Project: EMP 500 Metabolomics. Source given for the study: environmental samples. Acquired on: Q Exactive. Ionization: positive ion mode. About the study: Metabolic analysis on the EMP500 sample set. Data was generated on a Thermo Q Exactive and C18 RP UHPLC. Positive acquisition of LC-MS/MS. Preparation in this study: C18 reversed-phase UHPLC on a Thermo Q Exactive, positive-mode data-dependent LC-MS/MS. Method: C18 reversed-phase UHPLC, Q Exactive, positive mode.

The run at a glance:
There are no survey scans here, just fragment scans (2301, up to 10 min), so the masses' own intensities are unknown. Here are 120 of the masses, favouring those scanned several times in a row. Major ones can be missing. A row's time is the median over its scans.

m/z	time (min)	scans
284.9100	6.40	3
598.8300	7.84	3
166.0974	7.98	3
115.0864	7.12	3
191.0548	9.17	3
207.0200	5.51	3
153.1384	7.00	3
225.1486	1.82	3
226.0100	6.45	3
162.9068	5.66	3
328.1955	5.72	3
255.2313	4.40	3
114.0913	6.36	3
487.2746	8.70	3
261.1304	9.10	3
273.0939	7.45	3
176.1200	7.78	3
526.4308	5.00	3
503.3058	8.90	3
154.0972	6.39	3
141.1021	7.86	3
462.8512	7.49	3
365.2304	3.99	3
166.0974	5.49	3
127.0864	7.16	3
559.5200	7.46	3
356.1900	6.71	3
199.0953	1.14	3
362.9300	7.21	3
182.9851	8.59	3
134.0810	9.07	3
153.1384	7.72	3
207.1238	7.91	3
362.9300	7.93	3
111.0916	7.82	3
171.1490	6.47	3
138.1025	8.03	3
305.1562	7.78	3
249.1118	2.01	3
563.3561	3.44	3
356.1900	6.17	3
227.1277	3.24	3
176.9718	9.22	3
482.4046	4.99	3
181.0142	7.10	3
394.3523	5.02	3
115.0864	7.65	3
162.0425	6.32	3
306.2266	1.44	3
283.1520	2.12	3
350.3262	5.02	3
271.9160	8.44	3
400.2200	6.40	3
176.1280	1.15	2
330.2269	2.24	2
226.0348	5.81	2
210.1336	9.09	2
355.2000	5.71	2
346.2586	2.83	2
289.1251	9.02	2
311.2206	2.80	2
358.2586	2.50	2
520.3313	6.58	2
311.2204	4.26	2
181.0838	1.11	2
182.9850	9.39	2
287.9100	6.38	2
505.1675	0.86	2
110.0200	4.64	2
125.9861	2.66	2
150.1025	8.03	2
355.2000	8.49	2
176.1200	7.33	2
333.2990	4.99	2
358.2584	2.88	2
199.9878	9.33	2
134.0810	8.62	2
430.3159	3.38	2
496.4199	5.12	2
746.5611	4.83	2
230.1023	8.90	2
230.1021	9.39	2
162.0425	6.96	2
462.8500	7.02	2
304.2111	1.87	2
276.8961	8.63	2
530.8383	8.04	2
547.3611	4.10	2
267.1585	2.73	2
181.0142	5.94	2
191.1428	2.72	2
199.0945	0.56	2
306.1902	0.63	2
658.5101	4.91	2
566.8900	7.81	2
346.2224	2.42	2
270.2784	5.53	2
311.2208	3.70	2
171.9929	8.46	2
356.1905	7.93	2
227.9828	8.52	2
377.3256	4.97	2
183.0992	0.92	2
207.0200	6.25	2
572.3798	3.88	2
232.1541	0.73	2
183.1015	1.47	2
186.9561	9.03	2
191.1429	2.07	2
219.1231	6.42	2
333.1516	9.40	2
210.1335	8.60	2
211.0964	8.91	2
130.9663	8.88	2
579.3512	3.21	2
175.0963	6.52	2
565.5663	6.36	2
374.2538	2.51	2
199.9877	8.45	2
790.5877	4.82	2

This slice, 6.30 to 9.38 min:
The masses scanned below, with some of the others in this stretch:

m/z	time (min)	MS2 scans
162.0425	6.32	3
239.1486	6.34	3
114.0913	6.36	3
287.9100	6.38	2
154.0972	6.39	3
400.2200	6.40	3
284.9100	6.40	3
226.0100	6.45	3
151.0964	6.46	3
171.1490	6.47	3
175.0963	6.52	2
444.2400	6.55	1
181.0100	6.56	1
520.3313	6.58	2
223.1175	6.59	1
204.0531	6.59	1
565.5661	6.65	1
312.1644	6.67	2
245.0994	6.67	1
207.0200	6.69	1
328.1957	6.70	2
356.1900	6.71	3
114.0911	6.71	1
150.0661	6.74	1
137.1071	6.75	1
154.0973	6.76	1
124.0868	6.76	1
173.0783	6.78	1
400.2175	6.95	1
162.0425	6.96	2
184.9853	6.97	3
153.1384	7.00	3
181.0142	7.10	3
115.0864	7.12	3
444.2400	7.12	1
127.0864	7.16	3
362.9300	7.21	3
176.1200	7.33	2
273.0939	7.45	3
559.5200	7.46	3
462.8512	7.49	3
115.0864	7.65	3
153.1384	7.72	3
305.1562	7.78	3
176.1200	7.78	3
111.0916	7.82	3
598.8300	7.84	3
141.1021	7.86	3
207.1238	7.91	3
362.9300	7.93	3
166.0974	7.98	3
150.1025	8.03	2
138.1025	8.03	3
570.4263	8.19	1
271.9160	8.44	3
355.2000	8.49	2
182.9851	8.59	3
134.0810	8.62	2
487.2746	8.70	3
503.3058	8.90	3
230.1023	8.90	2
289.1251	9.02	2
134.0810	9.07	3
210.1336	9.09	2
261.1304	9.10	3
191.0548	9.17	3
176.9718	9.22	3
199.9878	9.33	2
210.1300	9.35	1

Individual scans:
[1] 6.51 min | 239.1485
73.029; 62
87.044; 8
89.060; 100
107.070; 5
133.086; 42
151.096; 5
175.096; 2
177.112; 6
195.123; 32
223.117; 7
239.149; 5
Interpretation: [M+H]+ of C10H22O6, probably pentaethylene glycol, OCCOCCOCCOCCOCCO. (p = 0.88). Class: Organooxygen compounds.
Peaks: 73.029 C3H5O2+; 87.044 C4H7O2+; 89.060 C4H9O2+ (*CCOCCO); 107.070 C4H11O3+ (*OCCOCCO); 133.086 C6H13O3+ (*CCOCCOCCO); 151.096 C6H15O4+ (*OCCOCCOCCO); 177.112 C8H17O4+ (*CCOCCOCCOCCO); 195.123 C8H19O5+; 223.117 C9H19O6+; 239.149 C10H23O6+ precursor
Chance of each structure for C10H22O6 [M+H]+: pentaethylene glycol, OCCOCCOCCOCCOCCO 88%; none of these 12%

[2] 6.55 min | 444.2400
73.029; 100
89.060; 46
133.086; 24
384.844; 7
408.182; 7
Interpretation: Low-mass fragments fit 89.060 C4H9O2+, 73.029 C3H5O2+. Candidate ion formulas, none certain: C22H38NO6S+, score 0.14. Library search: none.

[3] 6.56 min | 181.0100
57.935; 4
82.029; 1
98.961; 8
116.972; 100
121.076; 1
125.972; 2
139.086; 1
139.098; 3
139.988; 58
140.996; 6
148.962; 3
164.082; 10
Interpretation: Likely inorganic or metal-containing ion. A better scan would help confirm this. (p = 0.76)

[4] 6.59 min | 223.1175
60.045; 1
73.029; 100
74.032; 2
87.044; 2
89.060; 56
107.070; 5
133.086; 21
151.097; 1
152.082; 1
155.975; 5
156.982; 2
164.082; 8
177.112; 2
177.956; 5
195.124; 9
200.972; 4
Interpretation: [M+H]+ of C9H18O6; best candidate, uncertain: 2-[2-[2-(2-hydroxyethoxy)ethoxy]ethoxy]ethyl formate, O=COCCOCCOCCOCCO. (p = 0.54). Class: Carboxylic acids and derivatives.
Peaks: 73.029 C3H5O2+; 89.060 C4H9O2+; 107.070 C4H11O3+; 133.086 C6H13O3+; 195.124 C8H19O5+
Chance of each structure for C9H18O6 [M+H]+: 2-[2-[2-(2-hydroxyethoxy)ethoxy]ethoxy]ethyl formate, O=COCCOCCOCCOCCO 54%; none of these 46%

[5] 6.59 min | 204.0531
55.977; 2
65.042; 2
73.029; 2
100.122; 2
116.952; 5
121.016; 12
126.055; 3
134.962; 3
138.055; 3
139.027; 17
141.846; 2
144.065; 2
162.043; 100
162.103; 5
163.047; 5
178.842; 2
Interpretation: C8H11KN3O+; most likely C8H11N3O as [M+K]+. No structure assigned. (p = 0.88). Class: Organonitrogen compounds. Another ion of the same compound would help confirm this.
Peaks: 121.016 C4H6KN2+; 139.027 C4H8KN2O+; 162.043 C6H9KN3+

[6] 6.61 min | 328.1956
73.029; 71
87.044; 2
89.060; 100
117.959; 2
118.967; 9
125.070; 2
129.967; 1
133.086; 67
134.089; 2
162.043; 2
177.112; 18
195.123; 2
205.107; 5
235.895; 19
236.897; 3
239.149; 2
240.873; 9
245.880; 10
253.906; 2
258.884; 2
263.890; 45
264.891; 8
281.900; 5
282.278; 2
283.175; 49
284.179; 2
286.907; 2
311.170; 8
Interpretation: [M+NH4]+ of C13H26O8, probably O=COCCOCCOCCOCCOCCOCCO. (p = 0.74). Class: Carboxylic acids and derivatives.
Peaks: 73.029 C3H5O2+; 89.060 C4H9O2+ (*CCOCCO); 133.086 C6H13O3+ (*CCOCCOCCO); 177.112 C8H17O4+ (*CCOCCOCCOCCO); 283.175 C12H27O7+; 311.170 C13H27O8+
Chance of each structure for C13H26O8 [M+NH4]+: O=COCCOCCOCCOCCOCCOCCO 74%; none of these 26%

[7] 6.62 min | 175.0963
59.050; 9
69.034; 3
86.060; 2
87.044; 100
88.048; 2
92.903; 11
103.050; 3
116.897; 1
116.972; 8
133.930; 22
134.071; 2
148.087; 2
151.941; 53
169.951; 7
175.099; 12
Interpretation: The ion is C8H15O4+. A better scan would help confirm this. (p = 0.92).
Peaks: 59.050 C3H7O+; 87.044 C4H7O2+
Chance of each structure for C8H14O4 [M+H]+: Fructone, CCOC(=O)CC1(C)OCCO1 28%; propyl 1,4-dioxane-2-carboxylate, CCCOC(=O)C1COCCO1 11%; propan-2-yl 1,4-dioxane-2-carboxylate, CC(C)OC(=O)C1COCCO1 3%; none of these 58%

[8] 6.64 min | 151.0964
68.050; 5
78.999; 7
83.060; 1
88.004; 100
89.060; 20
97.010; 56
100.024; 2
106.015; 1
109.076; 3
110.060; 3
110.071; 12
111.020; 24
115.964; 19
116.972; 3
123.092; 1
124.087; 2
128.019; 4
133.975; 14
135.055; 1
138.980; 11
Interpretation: The ion is C6H15O4+. Much of the strong signal is not assigned to this ion.

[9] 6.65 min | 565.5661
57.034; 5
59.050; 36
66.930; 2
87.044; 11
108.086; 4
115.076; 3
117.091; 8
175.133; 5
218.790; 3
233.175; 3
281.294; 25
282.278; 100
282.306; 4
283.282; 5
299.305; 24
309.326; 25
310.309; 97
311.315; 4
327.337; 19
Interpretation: [M+H]+ of C36H72N2O2; probably N-[2-(hexadecanoylamino)ethyl]octadecanamide, CCCCCCCCCCCCCCCCCC(=O)NCCNC(=O)CCCCCCCCCCCCCCC or a near isomer. (p = 0.78). Class: Fatty Acyls.
Peaks: 57.034 C3H5O+; 59.050 C3H7O+; 87.044 C4H7O2+; 117.091 C6H13O2+; 281.294 C18H37N2+; 282.278 C18H36NO+; 299.305 C18H39N2O+; 309.326 C20H41N2+; 310.309 C20H40NO+; 327.337 C20H43N2O+

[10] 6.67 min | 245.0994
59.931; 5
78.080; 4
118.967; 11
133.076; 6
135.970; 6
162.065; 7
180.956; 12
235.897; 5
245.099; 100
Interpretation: Best ion formula, uncertain: C9H18NaO6+. Another ion of the same compound would help confirm this.

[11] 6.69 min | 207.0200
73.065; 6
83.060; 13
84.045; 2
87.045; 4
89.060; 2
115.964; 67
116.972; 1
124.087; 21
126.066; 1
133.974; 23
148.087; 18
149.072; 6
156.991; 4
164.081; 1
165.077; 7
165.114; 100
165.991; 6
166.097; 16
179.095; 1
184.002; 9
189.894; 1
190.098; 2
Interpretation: No formula scored well. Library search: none.

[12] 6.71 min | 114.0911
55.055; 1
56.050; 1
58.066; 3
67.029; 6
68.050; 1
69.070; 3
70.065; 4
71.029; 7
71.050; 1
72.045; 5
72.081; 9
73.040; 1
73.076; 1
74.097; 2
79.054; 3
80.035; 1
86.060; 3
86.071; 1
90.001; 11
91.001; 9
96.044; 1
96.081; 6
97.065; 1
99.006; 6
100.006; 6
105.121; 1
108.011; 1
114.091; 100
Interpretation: C6H12NO+; most likely C6H11NO as [M+H]+. No structure assigned.

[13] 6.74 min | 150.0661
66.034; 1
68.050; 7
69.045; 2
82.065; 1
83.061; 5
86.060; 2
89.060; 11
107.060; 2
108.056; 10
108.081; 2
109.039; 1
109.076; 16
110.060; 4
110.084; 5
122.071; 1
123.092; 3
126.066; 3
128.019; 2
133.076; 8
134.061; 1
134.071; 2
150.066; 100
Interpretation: Best ion formula, uncertain: C7H8N3O+.

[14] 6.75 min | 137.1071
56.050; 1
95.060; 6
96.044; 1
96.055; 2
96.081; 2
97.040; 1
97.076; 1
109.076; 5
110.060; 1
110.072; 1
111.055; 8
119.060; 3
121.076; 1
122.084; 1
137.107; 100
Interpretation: The ion is C8H13N2+. (p = 0.98).
Peaks: 56.050 C3H6N+; 95.060 C5H7N2+; 96.081 C6H10N+; 97.076 C5H9N2+; 109.076 C6H9N2+; 121.076 C7H9N2+; 137.107 C8H13N2+ precursor

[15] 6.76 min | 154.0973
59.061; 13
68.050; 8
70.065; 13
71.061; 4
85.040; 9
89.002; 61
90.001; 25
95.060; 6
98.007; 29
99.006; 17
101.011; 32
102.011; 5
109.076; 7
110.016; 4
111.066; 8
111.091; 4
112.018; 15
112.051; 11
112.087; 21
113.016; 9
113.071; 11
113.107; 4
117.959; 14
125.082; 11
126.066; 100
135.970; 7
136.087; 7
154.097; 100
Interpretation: C7H12N3O+; most likely C7H11N3O as [M+H]+. No structure assigned.

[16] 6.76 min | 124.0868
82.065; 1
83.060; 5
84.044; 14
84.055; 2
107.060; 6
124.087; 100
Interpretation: The ion is C6H10N3+.

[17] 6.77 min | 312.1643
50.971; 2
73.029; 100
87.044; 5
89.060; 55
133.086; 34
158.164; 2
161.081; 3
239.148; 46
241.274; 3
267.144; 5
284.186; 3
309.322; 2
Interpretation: C12H26NO8+; most likely C12H22O8 as [M+NH4]+. No structure assigned. (p = 0.74). Class: Carboxylic acids and derivatives.
Peaks: 73.029 C3H5O2+; 87.044 C4H7O2+; 89.060 C4H9O2+; 133.086 C6H13O3+; 239.148 C10H23O6+; 267.144 C11H23O7+
Chance of each structure for C12H22O8 [M+NH4]+: O=COCCOCCOCCOCCOCCOC=O (in silico) 18%; none of these 82%

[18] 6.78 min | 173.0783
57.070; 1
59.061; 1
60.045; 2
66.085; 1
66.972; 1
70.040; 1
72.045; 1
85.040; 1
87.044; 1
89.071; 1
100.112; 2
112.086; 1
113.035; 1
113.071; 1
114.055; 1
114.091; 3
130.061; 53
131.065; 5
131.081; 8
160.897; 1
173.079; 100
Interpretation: Best ion formula, uncertain: C6H14NaO4+. Another ion of the same compound would help confirm this.

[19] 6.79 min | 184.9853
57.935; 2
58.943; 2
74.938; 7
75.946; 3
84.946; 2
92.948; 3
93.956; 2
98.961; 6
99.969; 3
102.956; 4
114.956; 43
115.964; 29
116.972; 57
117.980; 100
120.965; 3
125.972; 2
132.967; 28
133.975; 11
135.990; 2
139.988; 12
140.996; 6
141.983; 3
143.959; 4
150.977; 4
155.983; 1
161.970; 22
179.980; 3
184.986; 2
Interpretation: Likely inorganic or metal-containing ion. (p = 0.80)

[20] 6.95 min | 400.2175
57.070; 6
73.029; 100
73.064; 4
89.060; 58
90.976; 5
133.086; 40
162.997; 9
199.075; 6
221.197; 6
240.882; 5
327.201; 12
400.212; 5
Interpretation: Candidate ion formulas, none certain: C16H34NO10+, score 0.62. If right, neutral C16H30O10, [M+NH4]+. If C16H34NO10+: peaks explained: 327.201 C14H31O8+, 199.075 C13H11O2+, 133.086 C6H13O3+, 89.060 C4H9O2+, 73.064 C4H9O+, 73.029 C3H5O2+, 57.070 C4H9+. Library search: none.

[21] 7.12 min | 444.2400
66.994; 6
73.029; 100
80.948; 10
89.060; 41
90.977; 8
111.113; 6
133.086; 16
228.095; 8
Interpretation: C18H38NO11+; most likely C18H34O11 as [M+NH4]+. No structure assigned. (p = 0.79). Class: Carboxylic acids and derivatives.
Peaks: 73.029 C3H5O2+; 89.060 C4H9O2+; 133.086 C6H13O3+
Chance of each structure for C18H34O11 [M+NH4]+: O=C(O)CCOCCOCCOCCOCCOCCOCCOCCC(=O)O 15%; O=COCCOCCOCCOCCOCCOCCOCCOCCOC=O (in silico) 14%; none of these 71%

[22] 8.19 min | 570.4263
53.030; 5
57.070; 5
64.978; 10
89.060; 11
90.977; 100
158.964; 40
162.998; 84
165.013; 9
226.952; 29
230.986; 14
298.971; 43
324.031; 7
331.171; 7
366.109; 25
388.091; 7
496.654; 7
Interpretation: Low-mass fragments fit 89.060 C4H9O2+, 57.070 C4H9+. No formula scored well. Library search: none.

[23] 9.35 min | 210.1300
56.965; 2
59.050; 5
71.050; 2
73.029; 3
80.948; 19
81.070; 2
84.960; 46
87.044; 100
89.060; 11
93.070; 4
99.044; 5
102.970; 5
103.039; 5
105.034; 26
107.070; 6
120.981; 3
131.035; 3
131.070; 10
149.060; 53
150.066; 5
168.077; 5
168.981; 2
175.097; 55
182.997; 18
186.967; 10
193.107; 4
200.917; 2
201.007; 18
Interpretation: No formula scored well. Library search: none.

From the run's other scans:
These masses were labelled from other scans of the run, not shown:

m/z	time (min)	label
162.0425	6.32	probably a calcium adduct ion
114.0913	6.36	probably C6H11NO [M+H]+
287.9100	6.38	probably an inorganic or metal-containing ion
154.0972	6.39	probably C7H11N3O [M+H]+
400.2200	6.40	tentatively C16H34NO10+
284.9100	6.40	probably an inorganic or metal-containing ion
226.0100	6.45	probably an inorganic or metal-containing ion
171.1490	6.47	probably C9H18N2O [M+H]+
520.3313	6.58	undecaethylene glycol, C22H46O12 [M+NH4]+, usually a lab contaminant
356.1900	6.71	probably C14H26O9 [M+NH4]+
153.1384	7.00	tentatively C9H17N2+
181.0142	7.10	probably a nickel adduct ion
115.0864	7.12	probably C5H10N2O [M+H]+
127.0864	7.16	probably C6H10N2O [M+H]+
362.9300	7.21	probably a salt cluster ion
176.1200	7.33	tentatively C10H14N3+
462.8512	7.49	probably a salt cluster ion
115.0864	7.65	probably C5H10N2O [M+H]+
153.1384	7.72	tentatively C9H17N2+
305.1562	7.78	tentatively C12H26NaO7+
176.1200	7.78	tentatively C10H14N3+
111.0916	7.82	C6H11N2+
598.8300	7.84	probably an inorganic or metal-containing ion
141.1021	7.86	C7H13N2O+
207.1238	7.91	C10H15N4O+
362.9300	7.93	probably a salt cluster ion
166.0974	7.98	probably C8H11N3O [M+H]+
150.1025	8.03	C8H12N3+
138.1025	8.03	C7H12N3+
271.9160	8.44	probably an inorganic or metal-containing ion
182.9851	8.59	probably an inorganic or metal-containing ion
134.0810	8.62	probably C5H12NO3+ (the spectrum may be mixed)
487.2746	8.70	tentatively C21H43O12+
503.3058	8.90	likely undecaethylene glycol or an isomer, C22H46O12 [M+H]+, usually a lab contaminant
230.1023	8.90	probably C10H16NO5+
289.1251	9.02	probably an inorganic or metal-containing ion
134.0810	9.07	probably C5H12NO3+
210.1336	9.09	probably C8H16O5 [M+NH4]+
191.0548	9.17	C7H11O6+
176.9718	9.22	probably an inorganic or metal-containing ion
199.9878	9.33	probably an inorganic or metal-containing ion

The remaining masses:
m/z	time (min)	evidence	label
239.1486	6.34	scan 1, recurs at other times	likely pentaethylene glycol, C10H22O6 [M+H]+, usually a lab contaminant (perhaps background, or a peak's tail)
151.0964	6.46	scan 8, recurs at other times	probably C6H15O4+ (the spectrum may be mixed) (perhaps background, or a peak's tail)
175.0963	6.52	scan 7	probably C8H15O4+
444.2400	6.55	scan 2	unknown
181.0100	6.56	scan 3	probably an inorganic or metal-containing ion
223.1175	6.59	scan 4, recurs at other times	tentatively 2-[2-[2-(2-hydroxyethoxy)ethoxy]ethoxy]ethyl formate, C9H18O6 [M+H]+, usually a lab contaminant (perhaps background, or a peak's tail)
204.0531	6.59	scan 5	probably C8H11N3O [M+K]+
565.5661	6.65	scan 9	likely N-[2-(hexadecanoylamino)ethyl]octadecanamide or an isomer, C36H72N2O2 [M+H]+, usually a lab contaminant
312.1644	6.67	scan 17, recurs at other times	probably C12H22O8 [M+NH4]+ (perhaps background, or a peak's tail)
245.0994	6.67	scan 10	tentatively C9H18NaO6+
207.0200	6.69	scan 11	unknown
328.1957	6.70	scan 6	likely O=COCCOCCOCCOCCOCCOCCO, C13H26O8 [M+NH4]+, usually a lab contaminant
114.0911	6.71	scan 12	probably C6H11NO [M+H]+
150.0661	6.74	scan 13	tentatively C7H8N3O+
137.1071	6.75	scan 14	C8H13N2+
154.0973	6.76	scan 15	probably C7H11N3O [M+H]+
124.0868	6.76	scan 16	probably C6H10N3+
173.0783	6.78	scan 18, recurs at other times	tentatively C6H14NaO4+ (perhaps background, or a peak's tail)
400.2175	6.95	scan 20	unknown
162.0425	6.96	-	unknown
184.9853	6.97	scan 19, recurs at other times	probably an inorganic or metal-containing ion (perhaps background, or a peak's tail)
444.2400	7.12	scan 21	probably C18H34O11 [M+NH4]+
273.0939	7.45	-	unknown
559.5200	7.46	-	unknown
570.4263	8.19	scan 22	unknown
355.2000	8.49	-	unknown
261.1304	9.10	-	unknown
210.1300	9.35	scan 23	unknown